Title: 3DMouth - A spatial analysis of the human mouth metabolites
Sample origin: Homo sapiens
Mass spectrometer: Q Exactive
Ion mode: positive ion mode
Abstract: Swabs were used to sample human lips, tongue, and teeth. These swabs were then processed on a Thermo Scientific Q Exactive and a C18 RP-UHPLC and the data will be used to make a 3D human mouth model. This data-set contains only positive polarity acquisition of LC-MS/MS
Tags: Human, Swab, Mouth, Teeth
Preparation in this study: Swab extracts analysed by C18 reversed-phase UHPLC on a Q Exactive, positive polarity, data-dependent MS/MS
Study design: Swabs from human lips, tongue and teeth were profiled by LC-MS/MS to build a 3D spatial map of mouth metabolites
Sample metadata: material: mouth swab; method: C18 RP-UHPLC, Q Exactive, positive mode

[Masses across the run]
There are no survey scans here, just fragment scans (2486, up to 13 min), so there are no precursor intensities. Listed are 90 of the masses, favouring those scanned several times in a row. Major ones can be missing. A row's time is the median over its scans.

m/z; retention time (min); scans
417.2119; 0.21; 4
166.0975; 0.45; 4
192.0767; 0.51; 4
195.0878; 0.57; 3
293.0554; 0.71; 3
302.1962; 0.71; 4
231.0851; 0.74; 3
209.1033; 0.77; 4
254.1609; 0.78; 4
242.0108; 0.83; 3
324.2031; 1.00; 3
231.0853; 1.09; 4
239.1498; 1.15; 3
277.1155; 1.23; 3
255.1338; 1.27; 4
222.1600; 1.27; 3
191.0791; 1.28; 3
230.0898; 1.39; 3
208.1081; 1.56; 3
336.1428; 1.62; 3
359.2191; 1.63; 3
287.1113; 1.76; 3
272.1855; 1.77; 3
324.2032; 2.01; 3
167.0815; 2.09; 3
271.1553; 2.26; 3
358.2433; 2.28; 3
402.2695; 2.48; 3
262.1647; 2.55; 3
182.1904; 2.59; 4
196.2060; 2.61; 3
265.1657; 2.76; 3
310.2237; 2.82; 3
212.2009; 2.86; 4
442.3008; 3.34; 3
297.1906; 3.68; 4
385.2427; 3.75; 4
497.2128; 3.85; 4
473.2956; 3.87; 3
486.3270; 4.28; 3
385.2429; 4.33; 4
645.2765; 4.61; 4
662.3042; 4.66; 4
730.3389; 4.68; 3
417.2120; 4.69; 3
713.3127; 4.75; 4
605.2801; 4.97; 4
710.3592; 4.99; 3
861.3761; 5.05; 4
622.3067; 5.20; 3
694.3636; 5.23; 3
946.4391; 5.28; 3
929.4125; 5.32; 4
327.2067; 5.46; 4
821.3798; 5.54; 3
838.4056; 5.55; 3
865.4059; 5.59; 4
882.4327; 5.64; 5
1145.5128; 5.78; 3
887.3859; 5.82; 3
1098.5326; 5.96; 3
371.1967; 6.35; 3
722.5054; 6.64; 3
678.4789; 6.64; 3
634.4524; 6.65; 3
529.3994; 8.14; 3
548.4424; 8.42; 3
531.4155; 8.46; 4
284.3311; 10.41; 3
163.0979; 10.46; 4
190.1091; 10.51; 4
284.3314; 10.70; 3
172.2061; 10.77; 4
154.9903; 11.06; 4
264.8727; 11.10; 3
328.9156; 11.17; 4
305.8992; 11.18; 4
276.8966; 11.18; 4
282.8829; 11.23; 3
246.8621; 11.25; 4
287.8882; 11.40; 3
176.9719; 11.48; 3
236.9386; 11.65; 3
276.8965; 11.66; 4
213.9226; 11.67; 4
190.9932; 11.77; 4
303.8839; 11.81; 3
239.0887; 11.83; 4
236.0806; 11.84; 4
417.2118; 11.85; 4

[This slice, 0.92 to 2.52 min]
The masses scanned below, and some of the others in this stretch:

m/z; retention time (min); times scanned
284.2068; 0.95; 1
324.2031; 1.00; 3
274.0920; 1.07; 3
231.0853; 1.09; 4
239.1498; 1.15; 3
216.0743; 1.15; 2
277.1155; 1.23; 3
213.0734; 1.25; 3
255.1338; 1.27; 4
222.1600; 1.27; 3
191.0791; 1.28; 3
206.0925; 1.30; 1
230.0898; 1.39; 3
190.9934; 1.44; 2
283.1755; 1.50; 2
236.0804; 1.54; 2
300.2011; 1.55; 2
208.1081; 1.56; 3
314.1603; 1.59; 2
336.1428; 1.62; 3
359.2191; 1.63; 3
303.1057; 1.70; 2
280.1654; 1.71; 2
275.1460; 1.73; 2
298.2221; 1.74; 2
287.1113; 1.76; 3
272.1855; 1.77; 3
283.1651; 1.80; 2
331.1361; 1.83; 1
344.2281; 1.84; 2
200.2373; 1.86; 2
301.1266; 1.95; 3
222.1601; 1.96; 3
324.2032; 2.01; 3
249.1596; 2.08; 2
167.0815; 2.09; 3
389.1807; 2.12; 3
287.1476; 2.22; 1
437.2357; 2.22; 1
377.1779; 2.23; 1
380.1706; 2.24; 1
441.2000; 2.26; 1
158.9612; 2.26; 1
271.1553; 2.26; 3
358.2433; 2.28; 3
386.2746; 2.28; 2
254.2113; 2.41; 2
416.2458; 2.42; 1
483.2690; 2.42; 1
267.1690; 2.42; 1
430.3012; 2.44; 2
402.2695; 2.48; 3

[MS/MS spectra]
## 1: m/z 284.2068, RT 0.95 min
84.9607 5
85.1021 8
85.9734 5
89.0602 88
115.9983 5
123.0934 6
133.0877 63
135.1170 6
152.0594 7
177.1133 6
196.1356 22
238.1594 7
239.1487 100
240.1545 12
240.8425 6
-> Ion formula C12H30NO6+; adduct and structure open. Estimated probability 0.98. Class: Organooxygen compounds.
Peak assignments:
- 239.1487: C10H23O6+ loss of C2H7N
- 196.1356: C11H18NO2+
- 135.1170: C10H15+
- 89.0602: C4H9O2+
- 85.1021: C6H13+

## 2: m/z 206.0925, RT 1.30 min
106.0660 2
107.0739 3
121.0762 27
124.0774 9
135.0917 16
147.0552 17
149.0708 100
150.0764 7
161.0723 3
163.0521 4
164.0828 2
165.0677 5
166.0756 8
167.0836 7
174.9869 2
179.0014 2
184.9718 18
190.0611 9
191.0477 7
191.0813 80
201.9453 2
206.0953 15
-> Ion formula probably C10H12N3O2+. Estimated probability 0.56.
Peak assignments:
- 206.0953: C10H12N3O2+ (precursor)
- 190.0611: C9H8N3O2+ loss of CH4
- 165.0677: C8H9N2O2+ loss of C2H3N
- 163.0521: C8H7N2O2+ loss of C2H5N
- 149.0708: C8H9N2O+ loss of C2H3NO
- 147.0552: C8H7N2O+ loss of C2H5NO
- 135.0917: C8H11N2+ loss of C2HNO2
- 124.0774: C7H10NO+ loss of C3H2N2O
- 121.0762: C7H9N2+ loss of C3H3NO2

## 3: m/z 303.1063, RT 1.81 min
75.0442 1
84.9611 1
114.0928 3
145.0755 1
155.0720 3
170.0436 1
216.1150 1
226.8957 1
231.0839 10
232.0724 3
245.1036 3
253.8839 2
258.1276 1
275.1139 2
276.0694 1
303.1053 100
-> Ion formula C11H20NaO8+; adduct and structure open. This ion alone may not settle the call. Estimated probability 0.90.
Peak assignments:
- 303.1053: C11H20NaO8+ (precursor)
- 245.1036: C11H17O6+
- 231.0839: C8H16NaO6+ loss of C3H4O2
- 75.0442: C3H7O2+

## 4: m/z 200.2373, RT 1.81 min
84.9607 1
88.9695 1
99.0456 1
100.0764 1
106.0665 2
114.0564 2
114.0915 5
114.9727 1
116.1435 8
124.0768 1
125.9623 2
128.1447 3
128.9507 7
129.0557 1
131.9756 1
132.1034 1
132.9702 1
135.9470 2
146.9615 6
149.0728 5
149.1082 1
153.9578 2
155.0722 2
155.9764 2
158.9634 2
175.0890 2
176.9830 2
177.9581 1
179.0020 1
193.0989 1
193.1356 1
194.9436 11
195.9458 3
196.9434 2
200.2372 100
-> Ion formula probably C13H30N+. A better scan would help confirm this.

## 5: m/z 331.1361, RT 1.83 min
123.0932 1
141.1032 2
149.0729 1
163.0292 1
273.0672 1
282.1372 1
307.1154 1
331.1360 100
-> Ion formula probably C13H24NaO8+. This ion alone may not settle the call.

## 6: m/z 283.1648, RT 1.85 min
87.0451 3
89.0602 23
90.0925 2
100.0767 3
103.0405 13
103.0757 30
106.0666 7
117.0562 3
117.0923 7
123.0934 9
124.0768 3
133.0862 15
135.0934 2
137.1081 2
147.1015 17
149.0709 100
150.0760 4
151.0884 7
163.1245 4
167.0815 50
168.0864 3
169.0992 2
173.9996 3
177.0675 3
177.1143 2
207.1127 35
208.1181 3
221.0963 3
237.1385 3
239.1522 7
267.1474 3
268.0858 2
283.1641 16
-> Ion formula probably C14H23N2O4+. Estimated probability 0.53.
Peak assignments:
- 283.1641: C14H23N2O4+ (precursor)
- 207.1127: C11H15N2O2+ loss of C3H8O2
- 167.0815: C8H11N2O2+
- 163.1245: C10H15N2+
- 151.0884: C8H11N2O+
- 149.0709: C8H9N2O+
- 147.1015: C7H15O3+
- 123.0934: C7H11N2+
- 117.0923: C6H13O2+
- 106.0666: C7H8N+
- 103.0757: C5H11O2+
- 103.0405: C4H7O3+

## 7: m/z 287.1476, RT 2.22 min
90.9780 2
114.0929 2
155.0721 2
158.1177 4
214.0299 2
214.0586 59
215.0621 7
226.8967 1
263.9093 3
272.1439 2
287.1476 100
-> Ion formula probably C13H20N4NaO2+. This ion alone may not settle the call. Estimated probability 0.74.
Peak assignments:
- 287.1476: C13H20N4NaO2+ (precursor)
- 214.0586: C9H9N3NaO2+ loss of C4H11N
- 158.1177: C8H16NO2+

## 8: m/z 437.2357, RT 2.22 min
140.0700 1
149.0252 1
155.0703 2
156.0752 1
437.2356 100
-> Likely Nonaethylene glycol, OCCOCCOCCOCCOCCOCCOCCOCCOCCO (C18H38O10, [M+Na]+). This ion alone may not settle the call. Estimated probability 0.86.
Peak assignments:
- 437.2356: C18H38NaO10+ (precursor)
- 149.0252: C8H5O3+

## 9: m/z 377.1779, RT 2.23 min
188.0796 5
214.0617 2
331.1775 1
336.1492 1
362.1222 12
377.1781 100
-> Ion formula C15H30NaO9+; adduct and structure open. This ion alone may not settle the call.

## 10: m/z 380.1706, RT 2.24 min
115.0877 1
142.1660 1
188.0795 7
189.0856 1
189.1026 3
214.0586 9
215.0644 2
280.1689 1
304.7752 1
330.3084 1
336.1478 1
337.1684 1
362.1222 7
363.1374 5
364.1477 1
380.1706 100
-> C18H23N5NaO3+; most likely C18H23N5O3 as [M+Na]+. No structure assigned. This ion alone may not settle the call. Estimated probability 0.76.
Peak assignments:
- 380.1706: C18H23N5NaO3+ (precursor)
- 214.0586: C9H9N3NaO2+
- 189.1026: C11H13N2O+
- 115.0877: C5H11N2O+

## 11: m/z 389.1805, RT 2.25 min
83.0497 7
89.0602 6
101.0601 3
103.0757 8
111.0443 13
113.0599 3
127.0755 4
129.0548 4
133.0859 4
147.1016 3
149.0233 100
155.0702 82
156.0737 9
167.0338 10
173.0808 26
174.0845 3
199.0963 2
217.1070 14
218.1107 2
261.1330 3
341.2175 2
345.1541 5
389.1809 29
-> [M+H]+ of C18H28O9; best candidate, uncertain: 1,4,7,14,17-pentaoxacyclotricosane-8,13,18,23-tetrone, O=C1CCCCC(=O)OCCOC(=O)CCCCC(=O)OCCOCCO1. Estimated probability 0.64.
Chance of each structure for C18H28O9 [M+H]+:
- 1,4,7,14,17-pentaoxacyclotricosane-8,13,18,23-tetrone, O=C1CCCCC(=O)OCCOC(=O)CCCCC(=O)OCCOCCO1: 64%
- something else: 36%
Peak assignments:
- 389.1809: C18H29O9+ (precursor)
- 345.1541: C16H25O8+ loss of C2H4O
- 167.0338: C8H7O4+
- 149.0233: C8H5O3+
- 129.0548: C6H9O3+
- 111.0443: C6H7O2+
- 103.0757: C5H11O2+
- 89.0602: C4H9O2+
- 83.0497: C5H7O+

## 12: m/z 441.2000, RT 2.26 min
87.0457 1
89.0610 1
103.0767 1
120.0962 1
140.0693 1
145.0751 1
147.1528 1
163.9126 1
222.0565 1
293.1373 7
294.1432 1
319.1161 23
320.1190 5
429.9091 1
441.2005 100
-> Ion formula probably C23H26N6NaO2+. This ion alone may not settle the call. Estimated probability 0.74.
Peak assignments:
- 441.2005: C23H26N6NaO2+ (precursor)
- 319.1161: C16H16N4NaO2+
- 293.1373: C15H18N4NaO+
- 222.0565: C14H8NO2+
- 103.0767: C5H11O2+
- 87.0457: C4H7O2+

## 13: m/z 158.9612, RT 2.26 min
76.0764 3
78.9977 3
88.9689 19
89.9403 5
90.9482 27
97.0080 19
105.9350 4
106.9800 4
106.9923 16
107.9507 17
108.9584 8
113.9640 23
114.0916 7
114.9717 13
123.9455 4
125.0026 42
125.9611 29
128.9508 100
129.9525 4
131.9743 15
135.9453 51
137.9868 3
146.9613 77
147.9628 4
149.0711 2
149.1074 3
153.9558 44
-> Likely inorganic or metal-containing ion. Estimated probability 0.80.

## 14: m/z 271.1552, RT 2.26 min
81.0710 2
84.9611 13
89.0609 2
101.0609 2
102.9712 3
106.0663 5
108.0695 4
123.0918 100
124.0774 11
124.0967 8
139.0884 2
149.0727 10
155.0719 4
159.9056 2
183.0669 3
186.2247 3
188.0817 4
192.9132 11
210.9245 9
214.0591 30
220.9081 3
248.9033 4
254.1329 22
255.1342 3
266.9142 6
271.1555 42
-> C15H19N4O+; most likely C15H18N4O as [M+H]+. No structure assigned. Estimated probability 0.83. Class: Benzene and substituted derivatives.
Chance of each structure for C15H18N4O [M+H]+:
- 1,3-bis(5-amino-2-methylphenyl)urea, Cc1ccc(N)cc1NC(=O)Nc1cc(N)ccc1C: 19%
- 1,3-bis(3-amino-4-methylphenyl)urea, Cc1ccc(NC(=O)Nc2ccc(C)c(N)c2)cc1N: 9%
- something else: 72%
Peak assignments:
- 271.1555: C15H19N4O+ (precursor)
- 188.0817: C10H10N3O+ loss of C5H9N
- 149.0727: C8H9N2O+
- 124.0774: C7H10NO+
- 123.0918: C7H11N2+
- 106.0663: C7H8N+

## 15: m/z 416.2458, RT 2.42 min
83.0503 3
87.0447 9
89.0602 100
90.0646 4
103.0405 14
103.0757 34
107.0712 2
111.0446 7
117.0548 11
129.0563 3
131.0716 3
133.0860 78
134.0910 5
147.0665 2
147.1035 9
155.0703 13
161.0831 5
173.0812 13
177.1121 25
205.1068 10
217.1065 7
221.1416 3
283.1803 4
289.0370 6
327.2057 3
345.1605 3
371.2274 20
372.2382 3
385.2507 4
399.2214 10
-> Tentatively COC(=O)COCCOCCOCCOCCOCCOCCOCCO or a related isomer (C17H34O10, [M+NH4]+). Estimated probability 0.50.
Peak assignments:
- 399.2214: C17H35O10+ loss of NH3
- 371.2274: C16H35O9+ loss of CH3NO
- 205.1068: C9H17O5+
- 177.1121: C8H17O4+
- 147.1035: C7H15O3+
- 117.0548: C5H9O3+
- 111.0446: C6H7O2+
- 103.0757: C5H11O2+
- 103.0405: C4H7O3+
- 89.0602: C4H9O2+
- 87.0447: C4H7O2+

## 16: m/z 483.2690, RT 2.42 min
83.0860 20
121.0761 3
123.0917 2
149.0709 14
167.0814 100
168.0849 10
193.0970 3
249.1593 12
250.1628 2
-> Fragments with one fitting formula: 83.0860 C6H11+. Ranked ion formulas (unconfirmed): C28H39N2O3S+, score 0.13. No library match.

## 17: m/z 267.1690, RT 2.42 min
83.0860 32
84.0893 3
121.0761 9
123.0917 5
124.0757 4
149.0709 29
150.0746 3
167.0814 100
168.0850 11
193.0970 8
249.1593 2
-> Ion formula probably C14H23N2O3+. Estimated probability 0.86.
Peak assignments:
- 193.0970: C10H13N2O2+ loss of C4H10O
- 167.0814: C8H11N2O2+
- 149.0709: C8H9N2O+
- 123.0917: C7H11N2+
- 121.0761: C7H9N2+
- 83.0860: C6H11+

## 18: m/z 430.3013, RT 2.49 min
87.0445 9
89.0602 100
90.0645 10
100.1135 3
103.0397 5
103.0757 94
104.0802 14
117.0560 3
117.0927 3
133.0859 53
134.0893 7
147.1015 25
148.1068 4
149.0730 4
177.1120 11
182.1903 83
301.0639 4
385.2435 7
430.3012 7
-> Fragments with one fitting formula: 89.0602 C4H9O2+, 87.0445 C4H7O2+. Commonly read as 89.0602 (polyethylene glycol unit), though other structures fit. No confident formula. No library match.

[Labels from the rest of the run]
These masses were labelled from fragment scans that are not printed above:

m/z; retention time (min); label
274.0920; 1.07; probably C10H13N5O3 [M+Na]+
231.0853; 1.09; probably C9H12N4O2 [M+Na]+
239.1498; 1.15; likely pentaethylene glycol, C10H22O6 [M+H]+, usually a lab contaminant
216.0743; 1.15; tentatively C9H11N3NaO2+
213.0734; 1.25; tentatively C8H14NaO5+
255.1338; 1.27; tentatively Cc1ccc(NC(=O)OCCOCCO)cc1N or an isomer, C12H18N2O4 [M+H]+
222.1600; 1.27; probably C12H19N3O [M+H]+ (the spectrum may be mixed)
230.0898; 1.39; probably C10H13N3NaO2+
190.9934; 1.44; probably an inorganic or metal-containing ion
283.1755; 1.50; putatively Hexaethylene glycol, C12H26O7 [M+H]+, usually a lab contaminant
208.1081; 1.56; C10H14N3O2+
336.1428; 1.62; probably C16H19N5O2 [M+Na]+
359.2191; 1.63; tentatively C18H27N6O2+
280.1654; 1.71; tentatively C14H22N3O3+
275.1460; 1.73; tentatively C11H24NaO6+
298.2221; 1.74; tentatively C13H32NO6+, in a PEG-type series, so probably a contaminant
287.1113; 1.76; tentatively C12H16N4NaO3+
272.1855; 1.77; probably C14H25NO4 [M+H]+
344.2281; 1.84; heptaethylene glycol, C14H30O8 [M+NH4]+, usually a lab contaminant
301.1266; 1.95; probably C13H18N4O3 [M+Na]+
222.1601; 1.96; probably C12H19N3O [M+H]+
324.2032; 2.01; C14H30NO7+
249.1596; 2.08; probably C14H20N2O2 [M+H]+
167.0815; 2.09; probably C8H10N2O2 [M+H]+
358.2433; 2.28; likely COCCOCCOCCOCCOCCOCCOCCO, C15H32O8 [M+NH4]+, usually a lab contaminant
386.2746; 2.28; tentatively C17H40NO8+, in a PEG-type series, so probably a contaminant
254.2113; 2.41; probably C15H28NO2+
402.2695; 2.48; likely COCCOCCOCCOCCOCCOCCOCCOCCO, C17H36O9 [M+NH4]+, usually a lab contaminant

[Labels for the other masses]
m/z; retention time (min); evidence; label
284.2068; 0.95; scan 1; C12H30NO6+
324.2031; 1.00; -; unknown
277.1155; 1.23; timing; probably [M+Na]+ of the molecule that gives 255.1338 (tentatively Cc1ccc(NC(=O)OCCOCCO)cc1N or an isomer)
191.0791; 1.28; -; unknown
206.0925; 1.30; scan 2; tentatively C10H12N3O2+
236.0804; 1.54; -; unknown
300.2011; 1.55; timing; probably [M+NH4]+ of the molecule that gives 283.1755 (putatively Hexaethylene glycol), usually a lab contaminant
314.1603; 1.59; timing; probably [M+H]+ of the molecule that gives 336.1428 (C16H19N5O2)
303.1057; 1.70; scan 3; probably C11H20NaO8+
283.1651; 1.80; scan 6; tentatively C14H23N2O4+
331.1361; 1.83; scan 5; tentatively C13H24NaO8+
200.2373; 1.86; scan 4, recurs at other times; tentatively C13H30N+ (perhaps background, or a peak's tail)
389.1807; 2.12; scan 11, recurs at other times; tentatively 1,4,7,14,17-pentaoxacyclotricosane-8,13,18,23-tetrone, C18H28O9 [M+H]+, usually a lab contaminant (perhaps background, or a peak's tail)
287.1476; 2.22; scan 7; tentatively C13H20N4NaO2+
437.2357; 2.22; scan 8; likely Nonaethylene glycol, C18H38O10 [M+Na]+, usually a lab contaminant
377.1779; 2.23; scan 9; probably C15H30NaO9+
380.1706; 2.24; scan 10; probably C18H23N5O3 [M+Na]+
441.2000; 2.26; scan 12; tentatively C23H26N6NaO2+
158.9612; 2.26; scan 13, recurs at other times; probably an inorganic or metal-containing ion (perhaps background, or a peak's tail)
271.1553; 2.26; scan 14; probably C15H18N4O [M+H]+
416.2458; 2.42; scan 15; tentatively COC(=O)COCCOCCOCCOCCOCCOCCOCCO or an isomer, C17H34O10 [M+NH4]+, usually a lab contaminant
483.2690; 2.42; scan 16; unknown
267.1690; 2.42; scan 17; tentatively C14H23N2O3+
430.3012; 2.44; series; likely an ethoxylated polymer, one of a series 44.026 Da apart in neutral mass

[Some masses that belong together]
- At 1.27 min, 2 masses probably come from one molecule, tentatively Cc1ccc(NC(=O)OCCOCCO)cc1N or an isomer (C12H18N2O4): 255.1338 [M+H]+ and 277.1155 [M+Na]+.
- At 1.50 min, 2 masses probably come from one molecule, putatively Hexaethylene glycol (C12H26O7), usually a lab contaminant: 283.1755 [M+H]+ and 300.2011 [M+NH4]+.
- At 1.62 min, 2 masses probably come from one molecule, C16H19N5O2: 336.1428 [M+Na]+ and 314.1603 [M+H]+.